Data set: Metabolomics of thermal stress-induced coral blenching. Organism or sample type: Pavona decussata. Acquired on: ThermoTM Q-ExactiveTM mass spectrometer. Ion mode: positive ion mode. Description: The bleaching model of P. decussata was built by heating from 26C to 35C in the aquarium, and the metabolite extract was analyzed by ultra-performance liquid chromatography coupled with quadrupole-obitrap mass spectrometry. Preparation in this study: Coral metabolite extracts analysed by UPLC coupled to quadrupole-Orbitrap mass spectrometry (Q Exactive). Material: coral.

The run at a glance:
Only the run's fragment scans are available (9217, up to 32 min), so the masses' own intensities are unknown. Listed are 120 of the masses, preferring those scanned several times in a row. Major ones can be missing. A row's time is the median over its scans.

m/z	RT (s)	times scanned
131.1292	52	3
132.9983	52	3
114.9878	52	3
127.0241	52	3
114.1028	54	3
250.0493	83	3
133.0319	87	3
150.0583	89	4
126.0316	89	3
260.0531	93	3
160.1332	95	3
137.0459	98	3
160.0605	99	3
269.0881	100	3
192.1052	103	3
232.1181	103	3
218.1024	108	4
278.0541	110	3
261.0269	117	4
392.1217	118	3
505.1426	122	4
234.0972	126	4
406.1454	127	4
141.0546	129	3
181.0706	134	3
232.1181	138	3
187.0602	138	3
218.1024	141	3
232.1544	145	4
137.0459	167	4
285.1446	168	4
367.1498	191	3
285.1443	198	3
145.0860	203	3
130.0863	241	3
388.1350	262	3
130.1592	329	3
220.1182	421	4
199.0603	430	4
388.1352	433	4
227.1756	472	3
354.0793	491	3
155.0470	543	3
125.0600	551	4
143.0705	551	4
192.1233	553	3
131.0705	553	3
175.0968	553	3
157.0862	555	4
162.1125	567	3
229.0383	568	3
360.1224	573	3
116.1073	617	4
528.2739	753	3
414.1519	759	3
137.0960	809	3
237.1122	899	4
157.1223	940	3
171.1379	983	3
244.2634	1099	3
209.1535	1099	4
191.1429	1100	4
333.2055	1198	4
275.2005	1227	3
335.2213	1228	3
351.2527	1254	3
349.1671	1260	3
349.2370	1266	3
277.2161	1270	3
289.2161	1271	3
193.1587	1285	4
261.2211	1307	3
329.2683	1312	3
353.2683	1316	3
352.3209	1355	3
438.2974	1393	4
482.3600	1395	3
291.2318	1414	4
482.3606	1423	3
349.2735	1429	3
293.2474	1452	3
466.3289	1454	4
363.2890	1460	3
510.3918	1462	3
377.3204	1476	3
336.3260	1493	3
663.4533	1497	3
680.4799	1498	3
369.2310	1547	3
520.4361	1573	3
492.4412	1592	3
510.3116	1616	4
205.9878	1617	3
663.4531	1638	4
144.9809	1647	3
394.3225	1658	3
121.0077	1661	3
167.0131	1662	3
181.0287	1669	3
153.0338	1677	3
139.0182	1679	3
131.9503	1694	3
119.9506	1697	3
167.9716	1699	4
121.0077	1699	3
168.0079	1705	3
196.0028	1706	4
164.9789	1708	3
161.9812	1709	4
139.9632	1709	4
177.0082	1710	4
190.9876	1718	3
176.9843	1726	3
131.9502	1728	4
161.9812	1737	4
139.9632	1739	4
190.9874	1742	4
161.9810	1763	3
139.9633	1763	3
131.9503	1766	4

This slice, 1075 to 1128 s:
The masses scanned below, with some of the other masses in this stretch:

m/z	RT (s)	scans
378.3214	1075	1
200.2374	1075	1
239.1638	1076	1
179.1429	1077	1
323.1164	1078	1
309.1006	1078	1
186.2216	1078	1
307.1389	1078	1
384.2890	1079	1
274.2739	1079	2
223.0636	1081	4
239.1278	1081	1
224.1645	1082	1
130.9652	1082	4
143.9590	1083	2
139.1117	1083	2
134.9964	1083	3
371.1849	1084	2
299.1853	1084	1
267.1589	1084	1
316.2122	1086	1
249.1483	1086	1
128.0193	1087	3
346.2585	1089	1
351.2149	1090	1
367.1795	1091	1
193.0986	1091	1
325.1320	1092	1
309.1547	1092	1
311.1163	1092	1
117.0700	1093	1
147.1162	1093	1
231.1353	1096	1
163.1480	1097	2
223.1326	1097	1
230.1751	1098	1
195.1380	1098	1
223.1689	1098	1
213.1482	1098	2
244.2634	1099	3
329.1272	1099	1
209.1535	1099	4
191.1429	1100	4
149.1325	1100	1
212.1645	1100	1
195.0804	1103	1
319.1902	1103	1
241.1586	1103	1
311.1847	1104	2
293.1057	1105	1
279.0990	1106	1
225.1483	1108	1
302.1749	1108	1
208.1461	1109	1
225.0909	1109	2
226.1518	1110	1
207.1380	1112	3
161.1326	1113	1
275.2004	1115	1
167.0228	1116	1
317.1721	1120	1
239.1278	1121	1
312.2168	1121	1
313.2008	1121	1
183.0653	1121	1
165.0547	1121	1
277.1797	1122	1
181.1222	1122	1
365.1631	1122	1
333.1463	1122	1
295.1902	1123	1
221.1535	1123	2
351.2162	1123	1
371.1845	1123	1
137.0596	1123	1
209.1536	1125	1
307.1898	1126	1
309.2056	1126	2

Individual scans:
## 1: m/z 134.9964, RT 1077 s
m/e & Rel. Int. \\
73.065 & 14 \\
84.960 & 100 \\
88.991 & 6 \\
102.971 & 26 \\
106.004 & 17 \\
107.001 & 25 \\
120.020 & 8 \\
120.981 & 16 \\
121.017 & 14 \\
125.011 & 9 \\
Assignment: Reads as metal adduct ion. (p = 0.83)

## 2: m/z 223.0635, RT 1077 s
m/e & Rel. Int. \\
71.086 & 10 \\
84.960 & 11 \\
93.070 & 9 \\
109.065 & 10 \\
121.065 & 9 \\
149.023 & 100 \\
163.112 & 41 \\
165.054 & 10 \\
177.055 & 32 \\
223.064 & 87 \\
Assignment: Reads as calcium adduct ion (CaC10H15O3+). A better scan would help confirm this. (p = 0.78)

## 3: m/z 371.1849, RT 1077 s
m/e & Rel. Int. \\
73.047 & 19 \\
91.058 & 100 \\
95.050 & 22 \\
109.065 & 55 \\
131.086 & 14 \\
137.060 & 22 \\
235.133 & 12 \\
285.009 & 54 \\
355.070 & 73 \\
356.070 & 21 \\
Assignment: Reads as metal adduct ion. (p = 0.86)

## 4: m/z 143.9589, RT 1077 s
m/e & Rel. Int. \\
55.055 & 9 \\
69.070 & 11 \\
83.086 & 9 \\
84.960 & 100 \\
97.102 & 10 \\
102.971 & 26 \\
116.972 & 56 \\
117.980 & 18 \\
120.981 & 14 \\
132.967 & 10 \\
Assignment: Reads as inorganic or metal-containing ion. (p = 0.80)

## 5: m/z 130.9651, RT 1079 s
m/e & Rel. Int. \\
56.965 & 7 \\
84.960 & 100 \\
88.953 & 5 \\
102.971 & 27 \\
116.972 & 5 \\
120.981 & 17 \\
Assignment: Reads as inorganic or metal-containing ion. (p = 0.80)

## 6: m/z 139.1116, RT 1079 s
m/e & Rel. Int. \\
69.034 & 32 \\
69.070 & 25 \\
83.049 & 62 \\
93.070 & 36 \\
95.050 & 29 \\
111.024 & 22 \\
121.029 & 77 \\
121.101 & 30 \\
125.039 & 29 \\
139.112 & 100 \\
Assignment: Ion formula C9H15O+; adduct and structure open. (p = 1.00).
Peak assignments: m/z 69.034 C4H5O+ (loss of C5H10); m/z 69.070 C5H9+ (loss of C4H6O); m/z 83.049 C5H7O+ (loss of C4H8); m/z 93.070 C7H9+ (loss of C2H6O); m/z 95.050 C6H7O+ (loss of C3H8); m/z 121.101 C9H13+ (loss of H2O); m/z 139.112 precursor

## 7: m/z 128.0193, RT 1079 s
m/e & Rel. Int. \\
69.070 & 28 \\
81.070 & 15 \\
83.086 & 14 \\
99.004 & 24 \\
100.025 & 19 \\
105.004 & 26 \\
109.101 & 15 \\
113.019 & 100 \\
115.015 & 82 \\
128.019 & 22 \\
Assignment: Losses from the precursor: CO to 100.025.

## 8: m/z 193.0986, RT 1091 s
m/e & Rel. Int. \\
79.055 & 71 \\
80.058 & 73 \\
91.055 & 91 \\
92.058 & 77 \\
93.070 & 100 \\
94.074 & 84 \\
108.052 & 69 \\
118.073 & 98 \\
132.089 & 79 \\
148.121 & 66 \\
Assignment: Small ions: 93.070 C7H9+, 91.055 C7H7+, 79.055 C6H7+. Often a marker: 91.055 (benzyl or tropylium); isomers are possible.

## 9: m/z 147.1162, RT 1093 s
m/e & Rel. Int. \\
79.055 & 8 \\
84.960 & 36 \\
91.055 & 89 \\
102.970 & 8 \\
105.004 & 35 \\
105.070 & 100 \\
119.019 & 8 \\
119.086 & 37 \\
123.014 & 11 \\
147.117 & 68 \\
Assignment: Ion formula C11H15+; adduct and structure open. Possibly formed in the source. (p = 0.96).
Peak assignments: m/z 79.055 C6H7+ (loss of C5H8); m/z 91.055 C7H7+ (loss of C4H8); m/z 105.070 C8H9+ (loss of C3H6); m/z 119.086 C9H11+ (loss of C2H4); m/z 147.117 precursor

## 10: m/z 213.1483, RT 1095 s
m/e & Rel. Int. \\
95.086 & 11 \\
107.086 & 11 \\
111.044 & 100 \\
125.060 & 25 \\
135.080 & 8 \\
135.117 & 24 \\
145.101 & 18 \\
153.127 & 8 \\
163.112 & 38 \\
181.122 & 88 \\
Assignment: Ion formula C12H21O3+; adduct and structure open. (p = 1.00).
Peak assignments: m/z 95.086 C7H11+ (loss of C5H10O3); m/z 107.086 C8H11+ (loss of C4H10O3); m/z 111.044 C6H7O2+ (loss of C6H14O); m/z 125.060 C7H9O2+ (loss of C5H12O); m/z 135.080 C9H11O+; m/z 135.117 C10H15+ (loss of C2H6O3); m/z 145.101 C11H13+; m/z 153.127 C10H17O+ (loss of C2H4O2); m/z 163.112 C11H15O+; m/z 181.122 C11H17O2+ (loss of CH4O)

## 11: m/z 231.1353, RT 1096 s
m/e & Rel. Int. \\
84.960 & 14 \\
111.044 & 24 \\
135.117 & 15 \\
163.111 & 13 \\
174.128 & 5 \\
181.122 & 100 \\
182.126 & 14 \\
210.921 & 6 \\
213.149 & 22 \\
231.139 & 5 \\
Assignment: Ion formula C13H20NaO2+; adduct and structure open. This ion alone may not settle the call. (p = 0.97).
Peak assignments: m/z 111.044 C6H7O2+ (loss of C7H13Na); m/z 135.117 C10H15+ (loss of C3H5NaO2); m/z 163.111 C11H15O+ (loss of C2H5NaO); m/z 181.122 C11H17O2+ (loss of C2H3Na)

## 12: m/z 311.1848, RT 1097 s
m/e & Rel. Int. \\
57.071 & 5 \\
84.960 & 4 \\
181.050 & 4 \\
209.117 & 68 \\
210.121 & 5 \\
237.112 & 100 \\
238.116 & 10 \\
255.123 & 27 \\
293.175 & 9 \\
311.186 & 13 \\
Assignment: C17H27O5+; most likely C17H26O5 as [M+H]+. No structure assigned. (p = 0.81).
Peak assignments: m/z 57.071 C4H9+; m/z 181.050 C9H9O4+ (loss of C8H18O); m/z 209.117 C12H17O3+ (loss of C5H10O2); m/z 237.112 C13H17O4+ (loss of C4H10O); m/z 255.123 C13H19O5+ (loss of C4H8); m/z 293.175 C17H25O4+ (loss of H2O); m/z 311.186 precursor

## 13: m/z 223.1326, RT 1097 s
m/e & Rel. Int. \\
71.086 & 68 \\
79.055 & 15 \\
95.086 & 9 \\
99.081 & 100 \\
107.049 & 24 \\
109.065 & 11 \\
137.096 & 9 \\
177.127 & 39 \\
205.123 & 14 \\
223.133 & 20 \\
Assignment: Ion formula C13H19O3+; adduct and structure open. (p = 0.99).
Peak assignments: m/z 71.086 C5H11+ (loss of C8H8O3); m/z 79.055 C6H7+ (loss of C7H12O3); m/z 95.086 C7H11+ (loss of C6H8O3); m/z 99.081 C6H11O+ (loss of C7H8O2); m/z 107.049 C7H7O+ (loss of C6H12O2); m/z 109.065 C7H9O+ (loss of C6H10O2); m/z 137.096 C9H13O+ (loss of C4H6O2); m/z 177.127 C12H17O+ (loss of CH2O2); m/z 205.123 C13H17O2+ (loss of H2O); m/z 223.133 precursor

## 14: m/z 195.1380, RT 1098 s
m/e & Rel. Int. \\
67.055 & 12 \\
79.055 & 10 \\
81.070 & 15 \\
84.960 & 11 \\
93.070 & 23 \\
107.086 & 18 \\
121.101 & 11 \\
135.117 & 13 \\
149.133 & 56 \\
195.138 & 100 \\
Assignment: Ion formula C12H19O2+; adduct and structure open. (p = 1.00).
Peak assignments: m/z 67.055 C5H7+ (loss of C7H12O2); m/z 79.055 C6H7+ (loss of C6H12O2); m/z 81.070 C6H9+ (loss of C6H10O2); m/z 93.070 C7H9+ (loss of C5H10O2); m/z 107.086 C8H11+ (loss of C4H8O2); m/z 121.101 C9H13+ (loss of C3H6O2); m/z 135.117 C10H15+ (loss of C2H4O2); m/z 149.133 C11H17+ (loss of CH2O2); m/z 195.138 precursor

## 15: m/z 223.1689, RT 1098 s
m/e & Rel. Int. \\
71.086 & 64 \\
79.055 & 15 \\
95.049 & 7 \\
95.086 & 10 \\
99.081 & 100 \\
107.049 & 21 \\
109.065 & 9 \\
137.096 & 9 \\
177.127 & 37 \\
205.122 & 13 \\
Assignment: Ion formula C14H23O2+; adduct and structure open. (p = 0.97).
Peak assignments: m/z 71.086 C5H11+ (loss of C9H12O2); m/z 79.055 C6H7+ (loss of C8H16O2); m/z 95.049 C6H7O+ (loss of C8H16O); m/z 95.086 C7H11+ (loss of C7H12O2); m/z 99.081 C6H11O+ (loss of C8H12O); m/z 107.049 C7H7O+ (loss of C7H16O); m/z 109.065 C7H9O+ (loss of C7H14O); m/z 137.096 C9H13O+ (loss of C5H10O); m/z 177.127 C12H17O+ (loss of C2H6O)

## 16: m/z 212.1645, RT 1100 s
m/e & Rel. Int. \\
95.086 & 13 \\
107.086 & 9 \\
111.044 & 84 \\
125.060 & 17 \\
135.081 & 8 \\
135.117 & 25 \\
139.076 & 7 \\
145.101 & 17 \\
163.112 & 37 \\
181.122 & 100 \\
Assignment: Ion formula probably C12H22NO2+. (p = 0.53).
Peak assignments: m/z 95.086 C7H11+ (loss of C5H11NO2); m/z 107.086 C8H11+ (loss of C4H11NO2); m/z 111.044 C6H7O2+ (loss of C6H15N); m/z 125.060 C7H9O2+ (loss of C5H13N); m/z 135.081 C9H11O+; m/z 135.117 C10H15+ (loss of C2H7NO2); m/z 139.076 C8H11O2+ (loss of C4H11N); m/z 145.101 C11H13+; m/z 163.112 C11H15O+; m/z 181.122 C11H17O2+ (loss of CH5N)

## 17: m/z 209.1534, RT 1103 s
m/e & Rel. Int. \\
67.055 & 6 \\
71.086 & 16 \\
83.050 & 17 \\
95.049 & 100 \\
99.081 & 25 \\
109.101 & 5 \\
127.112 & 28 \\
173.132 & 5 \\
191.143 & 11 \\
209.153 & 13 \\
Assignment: Ion formula C13H21O2+; adduct and structure open. (p = 0.99).
Peak assignments: m/z 67.055 C5H7+ (loss of C8H14O2); m/z 71.086 C5H11+ (loss of C8H10O2); m/z 83.050 C5H7O+ (loss of C8H14O); m/z 95.049 C6H7O+ (loss of C7H14O); m/z 99.081 C6H11O+ (loss of C7H10O); m/z 109.101 C8H13+ (loss of C5H8O2); m/z 127.112 C8H15O+ (loss of C5H6O); m/z 173.132 C13H17+ (loss of 2 H2O); m/z 191.143 C13H19O+ (loss of H2O); m/z 209.153 precursor

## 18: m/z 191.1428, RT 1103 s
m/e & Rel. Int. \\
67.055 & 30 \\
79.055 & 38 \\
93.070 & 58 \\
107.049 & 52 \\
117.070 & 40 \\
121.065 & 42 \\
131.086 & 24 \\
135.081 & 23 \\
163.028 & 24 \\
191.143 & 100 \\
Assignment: Ion formula C13H19O+; adduct and structure open. (p = 1.00).
Peak assignments: m/z 67.055 C5H7+ (loss of C8H12O); m/z 79.055 C6H7+ (loss of C7H12O); m/z 93.070 C7H9+ (loss of C6H10O); m/z 107.049 C7H7O+ (loss of C6H12); m/z 117.070 C9H9+ (loss of C4H10O); m/z 121.065 C8H9O+ (loss of C5H10); m/z 131.086 C10H11+ (loss of C3H8O); m/z 135.081 C9H11O+ (loss of C4H8); m/z 191.143 precursor

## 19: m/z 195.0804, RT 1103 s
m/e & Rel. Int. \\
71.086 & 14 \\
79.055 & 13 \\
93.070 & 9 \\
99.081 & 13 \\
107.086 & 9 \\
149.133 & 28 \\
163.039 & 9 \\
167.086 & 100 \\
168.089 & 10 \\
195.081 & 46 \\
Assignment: Ion formula probably C14H11O+. This spectrum alone may not be enough to confirm it. (p = 0.83).
Peak assignments: m/z 79.055 C6H7+ (loss of C8H4O); m/z 167.086 C13H11+ (loss of CO); m/z 195.081 precursor

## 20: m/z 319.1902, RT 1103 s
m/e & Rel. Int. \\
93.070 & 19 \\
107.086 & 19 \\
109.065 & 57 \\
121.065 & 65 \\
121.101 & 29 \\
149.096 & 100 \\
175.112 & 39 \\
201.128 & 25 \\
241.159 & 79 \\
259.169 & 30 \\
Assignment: Ion formula C19H27O4+; adduct and structure open. (p = 1.00).
Peak assignments: m/z 93.070 C7H9+; m/z 107.086 C8H11+; m/z 109.065 C7H9O+; m/z 121.065 C8H9O+ (loss of C11H18O3); m/z 121.101 C9H13+ (loss of C10H14O4); m/z 149.096 C10H13O+ (loss of C9H14O3); m/z 175.112 C12H15O+ (loss of C7H12O3); m/z 201.128 C14H17O+ (loss of C5H10O3); m/z 241.159 C17H21O+ (loss of C2H6O3); m/z 259.169 C17H23O2+ (loss of C2H4O2)

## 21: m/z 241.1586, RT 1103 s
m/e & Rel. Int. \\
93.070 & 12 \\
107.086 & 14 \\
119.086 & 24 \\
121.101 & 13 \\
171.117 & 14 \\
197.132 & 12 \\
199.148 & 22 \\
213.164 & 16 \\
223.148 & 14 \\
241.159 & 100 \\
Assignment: Ion formula C17H21O+; adduct and structure open. (p = 1.00).
Peak assignments: m/z 93.070 C7H9+ (loss of C10H12O); m/z 107.086 C8H11+ (loss of C9H10O); m/z 119.086 C9H11+ (loss of C8H10O); m/z 121.101 C9H13+ (loss of C8H8O); m/z 171.117 C13H15+ (loss of C4H6O); m/z 197.132 C15H17+ (loss of C2H4O); m/z 213.164 C16H21+ (loss of CO); m/z 223.148 C17H19+ (loss of H2O); m/z 241.159 precursor

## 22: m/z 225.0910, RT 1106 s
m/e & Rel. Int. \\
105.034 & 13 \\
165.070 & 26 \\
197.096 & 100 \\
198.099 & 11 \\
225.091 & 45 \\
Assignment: Ion formula C15H13O2+; adduct and structure open. (p = 1.00).
Peak assignments: m/z 105.034 C7H5O+ (loss of C8H8O); m/z 165.070 C13H9+ (loss of C2H4O2); m/z 197.096 C14H13O+ (loss of CO); m/z 225.091 precursor

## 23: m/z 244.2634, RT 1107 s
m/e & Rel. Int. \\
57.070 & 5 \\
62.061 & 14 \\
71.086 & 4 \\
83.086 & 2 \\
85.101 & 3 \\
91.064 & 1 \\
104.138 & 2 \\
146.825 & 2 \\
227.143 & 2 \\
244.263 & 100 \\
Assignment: C15H34NO+; most likely C15H33NO as [M+H]+. No structure assigned. (p = 0.96).
Structure candidates for C15H33NO [M+H]+, most likely first: 2-(tridecan-2-ylamino)ethanol, CCCCCCCCCCCC(C)NCCO (0.15); something else (0.85)
Peak assignments: m/z 57.070 C4H9+ (loss of C11H25NO); m/z 62.061 C2H8NO+ (loss of C13H26); m/z 71.086 C5H11+ (loss of C10H23NO); m/z 83.086 C6H11+; m/z 85.101 C6H13+ (loss of C9H21NO); m/z 244.263 precursor

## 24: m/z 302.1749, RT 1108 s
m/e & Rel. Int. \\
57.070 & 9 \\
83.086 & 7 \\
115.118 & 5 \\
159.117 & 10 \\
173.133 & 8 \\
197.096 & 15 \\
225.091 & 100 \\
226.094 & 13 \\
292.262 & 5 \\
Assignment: Ion formula C18H24NO3+; adduct and structure open. (p = 0.99).
Peak assignments: m/z 57.070 C4H9+; m/z 83.086 C6H11+; m/z 159.117 C12H15+ (loss of C6H9NO3); m/z 173.133 C13H17+ (loss of C5H7NO3); m/z 197.096 C14H13O+ (loss of C4H11NO2); m/z 225.091 C15H13O2+

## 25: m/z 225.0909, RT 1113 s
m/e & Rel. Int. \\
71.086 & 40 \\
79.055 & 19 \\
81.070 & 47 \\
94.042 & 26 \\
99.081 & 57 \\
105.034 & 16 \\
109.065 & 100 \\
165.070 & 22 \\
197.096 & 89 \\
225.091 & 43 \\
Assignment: Ion formula C15H13O2+; adduct and structure open. (p = 1.00).
Peak assignments: m/z 79.055 C6H7+ (loss of C9H6O2); m/z 94.042 C6H6O+•; m/z 105.034 C7H5O+ (loss of C8H8O); m/z 109.065 C7H9O+ (loss of C8H4O); m/z 165.070 C13H9+ (loss of C2H4O2); m/z 197.096 C14H13O+ (loss of CO); m/z 225.091 precursor

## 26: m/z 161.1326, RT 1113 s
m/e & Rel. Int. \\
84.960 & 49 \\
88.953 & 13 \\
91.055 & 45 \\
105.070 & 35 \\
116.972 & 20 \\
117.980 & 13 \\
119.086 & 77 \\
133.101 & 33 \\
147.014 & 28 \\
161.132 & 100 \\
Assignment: Ion formula C12H17+; adduct and structure open. (p = 0.99).
Peak assignments: m/z 91.055 C7H7+ (loss of C5H10); m/z 105.070 C8H9+ (loss of C4H8); m/z 119.086 C9H11+ (loss of C3H6); m/z 133.101 C10H13+ (loss of C2H4); m/z 161.132 precursor

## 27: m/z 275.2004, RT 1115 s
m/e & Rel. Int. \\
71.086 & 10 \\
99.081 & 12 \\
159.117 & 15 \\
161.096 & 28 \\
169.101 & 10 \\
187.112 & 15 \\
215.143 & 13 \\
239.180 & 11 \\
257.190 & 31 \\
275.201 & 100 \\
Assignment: Ion formula C18H27O2+; adduct and structure open. (p = 1.00).
Peak assignments: m/z 71.086 C5H11+; m/z 99.081 C6H11O+ (loss of C12H16O); m/z 159.117 C12H15+ (loss of C6H12O2); m/z 161.096 C11H13O+ (loss of C7H14O); m/z 187.112 C13H15O+ (loss of C5H12O); m/z 215.143 C15H19O+ (loss of C3H8O); m/z 239.180 C18H23+ (loss of 2 H2O); m/z 257.190 C18H25O+ (loss of H2O); m/z 275.201 precursor

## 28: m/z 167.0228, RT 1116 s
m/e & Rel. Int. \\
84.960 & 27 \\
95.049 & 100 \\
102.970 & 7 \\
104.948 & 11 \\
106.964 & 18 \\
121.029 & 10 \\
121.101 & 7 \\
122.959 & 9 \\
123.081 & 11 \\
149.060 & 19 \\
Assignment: Unknown.

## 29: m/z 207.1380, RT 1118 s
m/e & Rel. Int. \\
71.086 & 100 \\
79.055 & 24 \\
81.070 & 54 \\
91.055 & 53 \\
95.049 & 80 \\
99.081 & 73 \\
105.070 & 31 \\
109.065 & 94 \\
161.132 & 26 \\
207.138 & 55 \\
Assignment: Ion formula C13H19O2+; adduct and structure open. (p = 0.99).
Peak assignments: m/z 71.086 C5H11+ (loss of C8H8O2); m/z 79.055 C6H7+ (loss of C7H12O2); m/z 81.070 C6H9+ (loss of C7H10O2); m/z 91.055 C7H7+ (loss of C6H12O2); m/z 95.049 C6H7O+ (loss of C7H12O); m/z 99.081 C6H11O+ (loss of C7H8O); m/z 105.070 C8H9+ (loss of C5H10O2); m/z 109.065 C7H9O+ (loss of C6H10O); m/z 161.132 C12H17+ (loss of CH2O2); m/z 207.138 precursor

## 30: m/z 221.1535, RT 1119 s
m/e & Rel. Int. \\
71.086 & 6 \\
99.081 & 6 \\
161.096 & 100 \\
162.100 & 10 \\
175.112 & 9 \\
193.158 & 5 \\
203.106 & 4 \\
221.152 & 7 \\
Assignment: Ion formula C14H21O2+; adduct and structure open. (p = 1.00).
Peak assignments: m/z 71.086 C5H11+ (loss of C9H10O2); m/z 99.081 C6H11O+ (loss of C8H10O); m/z 161.096 C11H13O+ (loss of C3H8O); m/z 175.112 C12H15O+ (loss of C2H6O); m/z 193.158 C13H21O+ (loss of CO); m/z 221.152 precursor

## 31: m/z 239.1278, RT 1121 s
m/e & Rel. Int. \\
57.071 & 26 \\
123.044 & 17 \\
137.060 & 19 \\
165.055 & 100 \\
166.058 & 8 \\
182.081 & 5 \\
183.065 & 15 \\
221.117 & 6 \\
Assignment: C13H19O4+; most likely C13H18O4 as [M+H]+. No structure assigned. (p = 0.96).
Peak assignments: m/z 57.071 C4H9+ (loss of C9H10O4); m/z 123.044 C7H7O2+ (loss of C6H12O2); m/z 137.060 C8H9O2+ (loss of C5H10O2); m/z 165.055 C9H9O3+ (loss of C4H10O); m/z 183.065 C9H11O4+ (loss of C4H8); m/z 221.117 C13H17O3+ (loss of H2O)

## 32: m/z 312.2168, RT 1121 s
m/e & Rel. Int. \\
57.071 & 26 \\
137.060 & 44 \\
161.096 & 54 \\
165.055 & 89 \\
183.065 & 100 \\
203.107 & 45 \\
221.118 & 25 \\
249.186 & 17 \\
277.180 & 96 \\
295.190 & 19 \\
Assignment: C17H30NO4+; most likely C17H26O4 as [M+NH4]+. No structure assigned. (p = 0.98).
Peak assignments: m/z 57.071 C4H9+; m/z 137.060 C8H9O2+ (loss of C9H21NO2); m/z 161.096 C11H13O+; m/z 165.055 C9H9O3+; m/z 183.065 C9H11O4+ (loss of C8H19N); m/z 249.186 C16H25O2+ (loss of CH5NO2); m/z 277.180 C17H25O3+ (loss of H2O + NH3); m/z 295.190 C17H27O4+ (loss of NH3)

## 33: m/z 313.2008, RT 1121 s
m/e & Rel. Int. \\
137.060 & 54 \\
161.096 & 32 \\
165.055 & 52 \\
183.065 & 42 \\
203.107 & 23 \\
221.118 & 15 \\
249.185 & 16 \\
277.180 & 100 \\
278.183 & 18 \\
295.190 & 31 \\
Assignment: C17H29O5+; most likely C17H28O5 as [M+H]+. No structure assigned. (p = 0.94).
Peak assignments: m/z 137.060 C8H9O2+ (loss of C9H20O3); m/z 161.096 C11H13O+; m/z 165.055 C9H9O3+; m/z 183.065 C9H11O4+ (loss of C8H18O); m/z 249.185 C16H25O2+ (loss of CH2O2 + H2O); m/z 277.180 C17H25O3+ (loss of 2 H2O); m/z 295.190 C17H27O4+ (loss of H2O)

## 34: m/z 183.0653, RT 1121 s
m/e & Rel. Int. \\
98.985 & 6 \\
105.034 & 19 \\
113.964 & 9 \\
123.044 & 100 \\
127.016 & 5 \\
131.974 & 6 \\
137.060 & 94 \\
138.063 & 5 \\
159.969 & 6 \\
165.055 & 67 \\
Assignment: Ion formula C9H11O4+; adduct and structure open. (p = 1.00).
Peak assignments: m/z 105.034 C7H5O+ (loss of C2H6O3); m/z 123.044 C7H7O2+ (loss of C2H4O2); m/z 137.060 C8H9O2+ (loss of CH2O2); m/z 165.055 C9H9O3+ (loss of H2O)

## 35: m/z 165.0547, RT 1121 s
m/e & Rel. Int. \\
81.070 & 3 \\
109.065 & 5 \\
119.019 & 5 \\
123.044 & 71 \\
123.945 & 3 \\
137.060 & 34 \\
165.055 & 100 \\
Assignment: Ion formula C9H9O3+; adduct and structure open. This ion alone may not settle the call. (p = 0.98).
Peak assignments: m/z 81.070 C6H9+ (loss of C3O3); m/z 109.065 C7H9O+ (loss of C2O2); m/z 123.044 C7H7O2+ (loss of C2H2O); m/z 137.060 C8H9O2+ (loss of CO); m/z 165.055 precursor

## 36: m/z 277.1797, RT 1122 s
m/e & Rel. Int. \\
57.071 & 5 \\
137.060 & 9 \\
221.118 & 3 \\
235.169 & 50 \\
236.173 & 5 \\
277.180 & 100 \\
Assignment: Appears at about the same time as scan 32, and the two masses fit one molecule, C17H26O4, as [M+NH4]+ there and [M+H-H2O]+ here. The ion is then C17H25O3+.
Peak assignments: m/z 57.071 C4H9+; m/z 137.060 C8H9O2+ (loss of C9H16O); m/z 221.118 C13H17O3+ (loss of C4H8); m/z 235.169 C15H23O2+ (loss of C2H2O); m/z 277.180 precursor

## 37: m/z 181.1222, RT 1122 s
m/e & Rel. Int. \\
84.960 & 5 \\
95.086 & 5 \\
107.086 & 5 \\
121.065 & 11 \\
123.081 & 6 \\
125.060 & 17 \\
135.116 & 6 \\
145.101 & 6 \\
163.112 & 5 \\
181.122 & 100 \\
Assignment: Ion formula C11H17O2+; adduct and structure open. (p = 1.00).
Peak assignments: m/z 95.086 C7H11+ (loss of C4H6O2); m/z 107.086 C8H11+ (loss of C3H6O2); m/z 121.065 C8H9O+ (loss of C3H8O); m/z 123.081 C8H11O+ (loss of C3H6O); m/z 125.060 C7H9O2+ (loss of C4H8); m/z 135.116 C10H15+ (loss of CH2O2); m/z 145.101 C11H13+ (loss of 2 H2O); m/z 163.112 C11H15O+ (loss of H2O); m/z 181.122 precursor

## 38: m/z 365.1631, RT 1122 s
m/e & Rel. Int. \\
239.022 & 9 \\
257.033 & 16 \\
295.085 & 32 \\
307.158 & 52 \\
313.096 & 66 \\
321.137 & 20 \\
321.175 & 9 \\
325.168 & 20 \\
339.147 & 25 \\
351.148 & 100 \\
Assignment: Reads as metal adduct ion. (p = 0.50)

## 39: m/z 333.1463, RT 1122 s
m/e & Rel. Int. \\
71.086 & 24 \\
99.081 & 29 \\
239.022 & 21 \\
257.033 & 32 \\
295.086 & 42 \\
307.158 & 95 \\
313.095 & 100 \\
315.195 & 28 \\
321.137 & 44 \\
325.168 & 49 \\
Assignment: Comes out with scan 32, and the two masses fit one molecule, C17H26O4, as [M+NH4]+ there and [M+K]+ here. That would make the ion C17H26KO4+.

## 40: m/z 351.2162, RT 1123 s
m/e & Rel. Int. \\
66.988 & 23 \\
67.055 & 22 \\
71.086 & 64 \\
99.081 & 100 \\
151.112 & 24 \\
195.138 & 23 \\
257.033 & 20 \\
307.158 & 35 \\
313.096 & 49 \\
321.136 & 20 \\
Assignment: Ion formula C20H31O5+; adduct and structure open. (p = 0.99).
Peak assignments: m/z 67.055 C5H7+; m/z 71.086 C5H11+; m/z 99.081 C6H11O+; m/z 151.112 C10H15O+; m/z 195.138 C12H19O2+ (loss of C8H12O3)

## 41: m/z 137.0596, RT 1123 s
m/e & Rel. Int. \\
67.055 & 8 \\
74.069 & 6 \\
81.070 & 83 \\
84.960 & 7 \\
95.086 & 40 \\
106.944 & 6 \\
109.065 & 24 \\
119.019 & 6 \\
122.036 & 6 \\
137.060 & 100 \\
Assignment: Ion formula C8H9O2+; adduct and structure open. (p = 1.00).
Peak assignments: m/z 67.055 C5H7+ (loss of C3H2O2); m/z 81.070 C6H9+ (loss of C2O2); m/z 109.065 C7H9O+ (loss of CO); m/z 137.060 precursor

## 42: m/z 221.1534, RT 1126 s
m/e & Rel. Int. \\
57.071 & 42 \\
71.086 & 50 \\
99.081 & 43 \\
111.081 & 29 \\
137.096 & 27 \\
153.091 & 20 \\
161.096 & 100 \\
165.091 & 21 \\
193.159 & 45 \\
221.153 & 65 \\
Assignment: Ion formula C14H21O2+; adduct and structure open. (p = 1.00).
Peak assignments: m/z 57.071 C4H9+ (loss of C10H12O2); m/z 71.086 C5H11+ (loss of C9H10O2); m/z 99.081 C6H11O+ (loss of C8H10O); m/z 111.081 C7H11O+ (loss of C7H10O); m/z 137.096 C9H13O+ (loss of C5H8O); m/z 153.091 C9H13O2+ (loss of C5H8); m/z 161.096 C11H13O+ (loss of C3H8O); m/z 165.091 C10H13O2+ (loss of C4H8); m/z 193.159 C13H21O+ (loss of CO); m/z 221.153 precursor

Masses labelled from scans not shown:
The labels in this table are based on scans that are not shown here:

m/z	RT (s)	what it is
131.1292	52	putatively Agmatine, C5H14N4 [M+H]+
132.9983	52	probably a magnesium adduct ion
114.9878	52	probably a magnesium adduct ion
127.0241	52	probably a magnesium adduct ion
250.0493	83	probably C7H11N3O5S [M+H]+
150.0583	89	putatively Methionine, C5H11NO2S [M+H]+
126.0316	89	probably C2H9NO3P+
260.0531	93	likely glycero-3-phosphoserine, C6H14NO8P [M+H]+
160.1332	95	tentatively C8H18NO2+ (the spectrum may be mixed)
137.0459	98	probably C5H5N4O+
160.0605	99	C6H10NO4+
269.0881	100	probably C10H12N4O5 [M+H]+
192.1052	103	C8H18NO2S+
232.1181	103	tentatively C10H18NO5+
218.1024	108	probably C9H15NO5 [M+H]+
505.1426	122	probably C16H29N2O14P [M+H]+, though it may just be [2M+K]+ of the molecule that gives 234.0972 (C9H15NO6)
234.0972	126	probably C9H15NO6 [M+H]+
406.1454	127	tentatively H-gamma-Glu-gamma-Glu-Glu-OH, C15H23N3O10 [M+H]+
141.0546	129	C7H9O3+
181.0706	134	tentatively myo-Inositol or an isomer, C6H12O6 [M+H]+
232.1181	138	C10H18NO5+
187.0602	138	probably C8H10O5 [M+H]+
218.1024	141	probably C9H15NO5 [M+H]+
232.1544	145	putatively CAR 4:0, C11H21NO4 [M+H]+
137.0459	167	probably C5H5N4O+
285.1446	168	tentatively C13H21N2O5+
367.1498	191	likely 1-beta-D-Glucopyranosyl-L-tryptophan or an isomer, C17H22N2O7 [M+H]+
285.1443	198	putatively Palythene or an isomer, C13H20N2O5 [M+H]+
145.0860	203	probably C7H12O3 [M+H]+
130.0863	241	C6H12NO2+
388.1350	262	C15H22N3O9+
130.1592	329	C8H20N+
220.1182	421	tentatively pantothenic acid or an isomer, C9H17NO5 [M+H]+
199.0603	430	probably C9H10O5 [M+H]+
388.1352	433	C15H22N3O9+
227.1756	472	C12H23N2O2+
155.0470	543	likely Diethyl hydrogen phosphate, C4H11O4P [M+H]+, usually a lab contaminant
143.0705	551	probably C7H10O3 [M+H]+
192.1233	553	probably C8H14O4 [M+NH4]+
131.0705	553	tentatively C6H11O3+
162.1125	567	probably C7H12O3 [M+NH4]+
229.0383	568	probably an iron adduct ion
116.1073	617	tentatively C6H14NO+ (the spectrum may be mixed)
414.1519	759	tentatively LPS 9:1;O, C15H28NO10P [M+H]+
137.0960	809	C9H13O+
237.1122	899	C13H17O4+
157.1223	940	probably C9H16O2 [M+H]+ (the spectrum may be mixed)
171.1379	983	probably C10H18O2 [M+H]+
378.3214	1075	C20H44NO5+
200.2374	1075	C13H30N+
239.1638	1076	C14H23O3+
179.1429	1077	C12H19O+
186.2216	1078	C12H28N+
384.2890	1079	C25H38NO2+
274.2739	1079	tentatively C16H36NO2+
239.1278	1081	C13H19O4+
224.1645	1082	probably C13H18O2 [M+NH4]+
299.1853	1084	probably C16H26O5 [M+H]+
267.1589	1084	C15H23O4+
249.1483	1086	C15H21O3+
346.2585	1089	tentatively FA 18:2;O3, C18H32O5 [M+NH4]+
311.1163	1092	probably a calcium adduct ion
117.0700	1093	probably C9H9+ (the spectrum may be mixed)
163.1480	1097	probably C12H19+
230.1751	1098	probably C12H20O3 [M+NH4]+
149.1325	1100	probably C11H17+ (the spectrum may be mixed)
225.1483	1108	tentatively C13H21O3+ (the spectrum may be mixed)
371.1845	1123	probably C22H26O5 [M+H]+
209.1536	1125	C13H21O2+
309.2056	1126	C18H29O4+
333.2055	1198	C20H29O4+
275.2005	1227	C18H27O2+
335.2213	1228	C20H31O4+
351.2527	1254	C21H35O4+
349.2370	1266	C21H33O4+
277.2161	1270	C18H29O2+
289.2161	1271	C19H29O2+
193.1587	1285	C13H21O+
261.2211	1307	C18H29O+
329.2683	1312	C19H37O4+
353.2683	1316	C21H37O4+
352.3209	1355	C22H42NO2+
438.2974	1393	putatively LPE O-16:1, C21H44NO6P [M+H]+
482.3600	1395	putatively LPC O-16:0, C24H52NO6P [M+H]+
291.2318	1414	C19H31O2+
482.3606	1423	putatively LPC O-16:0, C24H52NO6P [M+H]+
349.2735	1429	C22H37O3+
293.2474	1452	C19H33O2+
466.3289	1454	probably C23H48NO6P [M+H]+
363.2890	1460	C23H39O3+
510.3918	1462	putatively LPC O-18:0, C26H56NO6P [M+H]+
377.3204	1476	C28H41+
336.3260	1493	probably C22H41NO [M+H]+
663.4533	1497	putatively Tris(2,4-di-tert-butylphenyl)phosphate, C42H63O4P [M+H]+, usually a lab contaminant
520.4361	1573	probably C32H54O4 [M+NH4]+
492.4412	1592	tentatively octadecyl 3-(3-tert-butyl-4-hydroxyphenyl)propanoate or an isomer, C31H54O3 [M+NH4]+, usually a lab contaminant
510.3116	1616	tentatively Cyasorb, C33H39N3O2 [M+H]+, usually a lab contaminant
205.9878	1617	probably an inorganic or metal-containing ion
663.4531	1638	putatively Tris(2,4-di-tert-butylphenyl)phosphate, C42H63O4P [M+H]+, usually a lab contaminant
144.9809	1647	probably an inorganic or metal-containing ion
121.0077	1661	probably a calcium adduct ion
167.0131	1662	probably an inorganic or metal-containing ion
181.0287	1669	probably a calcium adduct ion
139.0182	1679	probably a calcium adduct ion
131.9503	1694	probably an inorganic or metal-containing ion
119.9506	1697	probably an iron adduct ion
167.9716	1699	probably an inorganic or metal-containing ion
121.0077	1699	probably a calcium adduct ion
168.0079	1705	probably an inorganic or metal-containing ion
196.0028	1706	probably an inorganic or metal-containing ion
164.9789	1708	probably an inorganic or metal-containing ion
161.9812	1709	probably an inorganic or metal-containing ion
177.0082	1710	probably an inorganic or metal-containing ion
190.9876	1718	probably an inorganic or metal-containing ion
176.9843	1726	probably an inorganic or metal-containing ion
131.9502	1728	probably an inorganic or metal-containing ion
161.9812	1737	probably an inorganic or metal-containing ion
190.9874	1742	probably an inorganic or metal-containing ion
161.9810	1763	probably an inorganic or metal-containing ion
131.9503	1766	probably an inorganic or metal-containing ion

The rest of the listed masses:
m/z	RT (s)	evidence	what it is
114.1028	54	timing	probably [M+H-NH3]+ of the molecule that gives 131.1292 (putatively Agmatine)
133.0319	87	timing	probably [M+H-NH3]+ of the molecule that gives 150.0583 (putatively Methionine)
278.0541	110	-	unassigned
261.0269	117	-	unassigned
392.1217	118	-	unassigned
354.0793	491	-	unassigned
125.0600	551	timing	probably [M+H-H2O]+ of the molecule that gives 143.0705 (C7H10O3)
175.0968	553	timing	probably [M+H]+ of the molecule that gives 192.1233 (C8H14O4)
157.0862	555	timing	probably [M+H-H2O]+ of the molecule that gives 192.1233 (C8H14O4)
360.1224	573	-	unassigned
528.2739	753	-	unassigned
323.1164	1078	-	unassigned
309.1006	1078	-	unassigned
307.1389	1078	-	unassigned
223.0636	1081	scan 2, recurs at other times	probably a calcium adduct ion (perhaps background, or a peak's tail)
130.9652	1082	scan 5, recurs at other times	probably an inorganic or metal-containing ion (perhaps background, or a peak's tail)
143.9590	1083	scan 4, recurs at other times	probably an inorganic or metal-containing ion (perhaps background, or a peak's tail)
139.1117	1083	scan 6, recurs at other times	C9H15O+ (perhaps background, or a peak's tail)
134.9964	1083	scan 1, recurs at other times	probably a metal adduct ion (perhaps background, or a peak's tail)
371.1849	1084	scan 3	probably a metal adduct ion
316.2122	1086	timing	probably [M+NH4]+ of the molecule that gives 299.1853 (C16H26O5)
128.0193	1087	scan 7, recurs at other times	unassigned (perhaps background, or a peak's tail)
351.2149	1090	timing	probably [M+Na]+ of the molecule that gives 346.2585 (tentatively FA 18:2;O3)
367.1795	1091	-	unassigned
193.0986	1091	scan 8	unassigned
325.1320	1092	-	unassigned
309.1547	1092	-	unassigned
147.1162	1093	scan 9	probably C11H15+
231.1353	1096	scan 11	probably C13H20NaO2+
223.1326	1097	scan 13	C13H19O3+
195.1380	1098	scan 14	C12H19O2+
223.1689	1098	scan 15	C14H23O2+
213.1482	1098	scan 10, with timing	probably [M+H]+ of the molecule that gives 230.1751 (C12H20O3)
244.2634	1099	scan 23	probably C15H33NO [M+H]+
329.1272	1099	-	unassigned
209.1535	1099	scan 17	C13H21O2+
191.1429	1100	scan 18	C13H19O+
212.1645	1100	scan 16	tentatively C12H22NO2+
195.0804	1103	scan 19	tentatively C14H11O+
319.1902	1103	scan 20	C19H27O4+
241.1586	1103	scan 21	C17H21O+
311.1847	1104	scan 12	probably C17H26O5 [M+H]+
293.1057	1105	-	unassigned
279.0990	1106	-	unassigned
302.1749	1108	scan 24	C18H24NO3+
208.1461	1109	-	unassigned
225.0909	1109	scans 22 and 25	C15H13O2+
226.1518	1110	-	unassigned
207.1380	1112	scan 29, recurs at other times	C13H19O2+ (perhaps background, or a peak's tail)
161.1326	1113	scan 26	C12H17+
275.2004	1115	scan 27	C18H27O2+
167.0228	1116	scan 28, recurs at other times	unassigned (perhaps background, or a peak's tail)
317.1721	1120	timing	probably [M+Na]+ of the molecule that gives 312.2168 (C17H26O4)
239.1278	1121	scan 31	probably C13H18O4 [M+H]+
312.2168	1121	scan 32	probably C17H26O4 [M+NH4]+
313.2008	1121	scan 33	probably C17H28O5 [M+H]+
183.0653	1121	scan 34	C9H11O4+
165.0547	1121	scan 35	probably C9H9O3+
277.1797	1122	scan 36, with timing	probably [M+H-H2O]+ of the molecule that gives 312.2168 (C17H26O4)
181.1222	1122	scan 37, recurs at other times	C11H17O2+ (perhaps background, or a peak's tail)
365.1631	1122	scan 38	probably a metal adduct ion
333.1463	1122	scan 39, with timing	probably [M+K]+ of the molecule that gives 312.2168 (C17H26O4)
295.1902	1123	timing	probably [M+H]+ of the molecule that gives 312.2168 (C17H26O4)
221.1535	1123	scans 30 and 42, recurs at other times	C14H21O2+ (perhaps background, or a peak's tail)
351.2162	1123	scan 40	C20H31O5+
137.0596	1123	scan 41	C8H9O2+
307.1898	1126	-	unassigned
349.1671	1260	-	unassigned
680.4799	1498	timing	probably [M+NH4]+ of the molecule that gives 663.4533 (putatively Tris(2,4-di-tert-butylphenyl)phosphate), usually a lab contaminant
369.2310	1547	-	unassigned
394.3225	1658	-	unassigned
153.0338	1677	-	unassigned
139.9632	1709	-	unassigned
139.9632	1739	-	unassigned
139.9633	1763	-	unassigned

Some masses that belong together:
- At 52 s, 2 masses probably come from one molecule, putatively Agmatine (C5H14N4): 131.1292 [M+H]+ and 114.1028 [M+H-NH3]+.
- At 89 s, 2 masses probably come from one molecule, putatively Methionine (C5H11NO2S): 150.0583 [M+H]+ and 133.0319 [M+H-NH3]+.
- At 551 s, 2 masses probably come from one molecule, C7H10O3: 143.0705 [M+H]+ and 125.0600 [M+H-H2O]+.
- At 553 s, 3 masses probably come from one molecule, C8H14O4: 192.1233 [M+NH4]+, 175.0968 [M+H]+ and 157.0862 [M+H-H2O]+.
- At 1084 s, 2 masses probably come from one molecule, C16H26O5: 299.1853 [M+H]+ and 316.2122 [M+NH4]+.
- At 1089 s, 2 masses probably come from one molecule, tentatively FA 18:2;O3 (C18H32O5): 346.2585 [M+NH4]+ and 351.2149 [M+Na]+.
- At 1098 s, 2 masses probably come from one molecule, C12H20O3: 230.1751 [M+NH4]+ and 213.1482 [M+H]+.
- At 1121 s, 5 masses probably come from one molecule, C17H26O4: 312.2168 [M+NH4]+, 295.1902 [M+H]+, 317.1721 [M+Na]+, 333.1463 [M+K]+ and 277.1797 [M+H-H2O]+.
- At 1497 s, 2 masses probably come from one molecule, putatively Tris(2,4-di-tert-butylphenyl)phosphate (C42H63O4P), usually a lab contaminant: 663.4533 [M+H]+ and 680.4799 [M+NH4]+.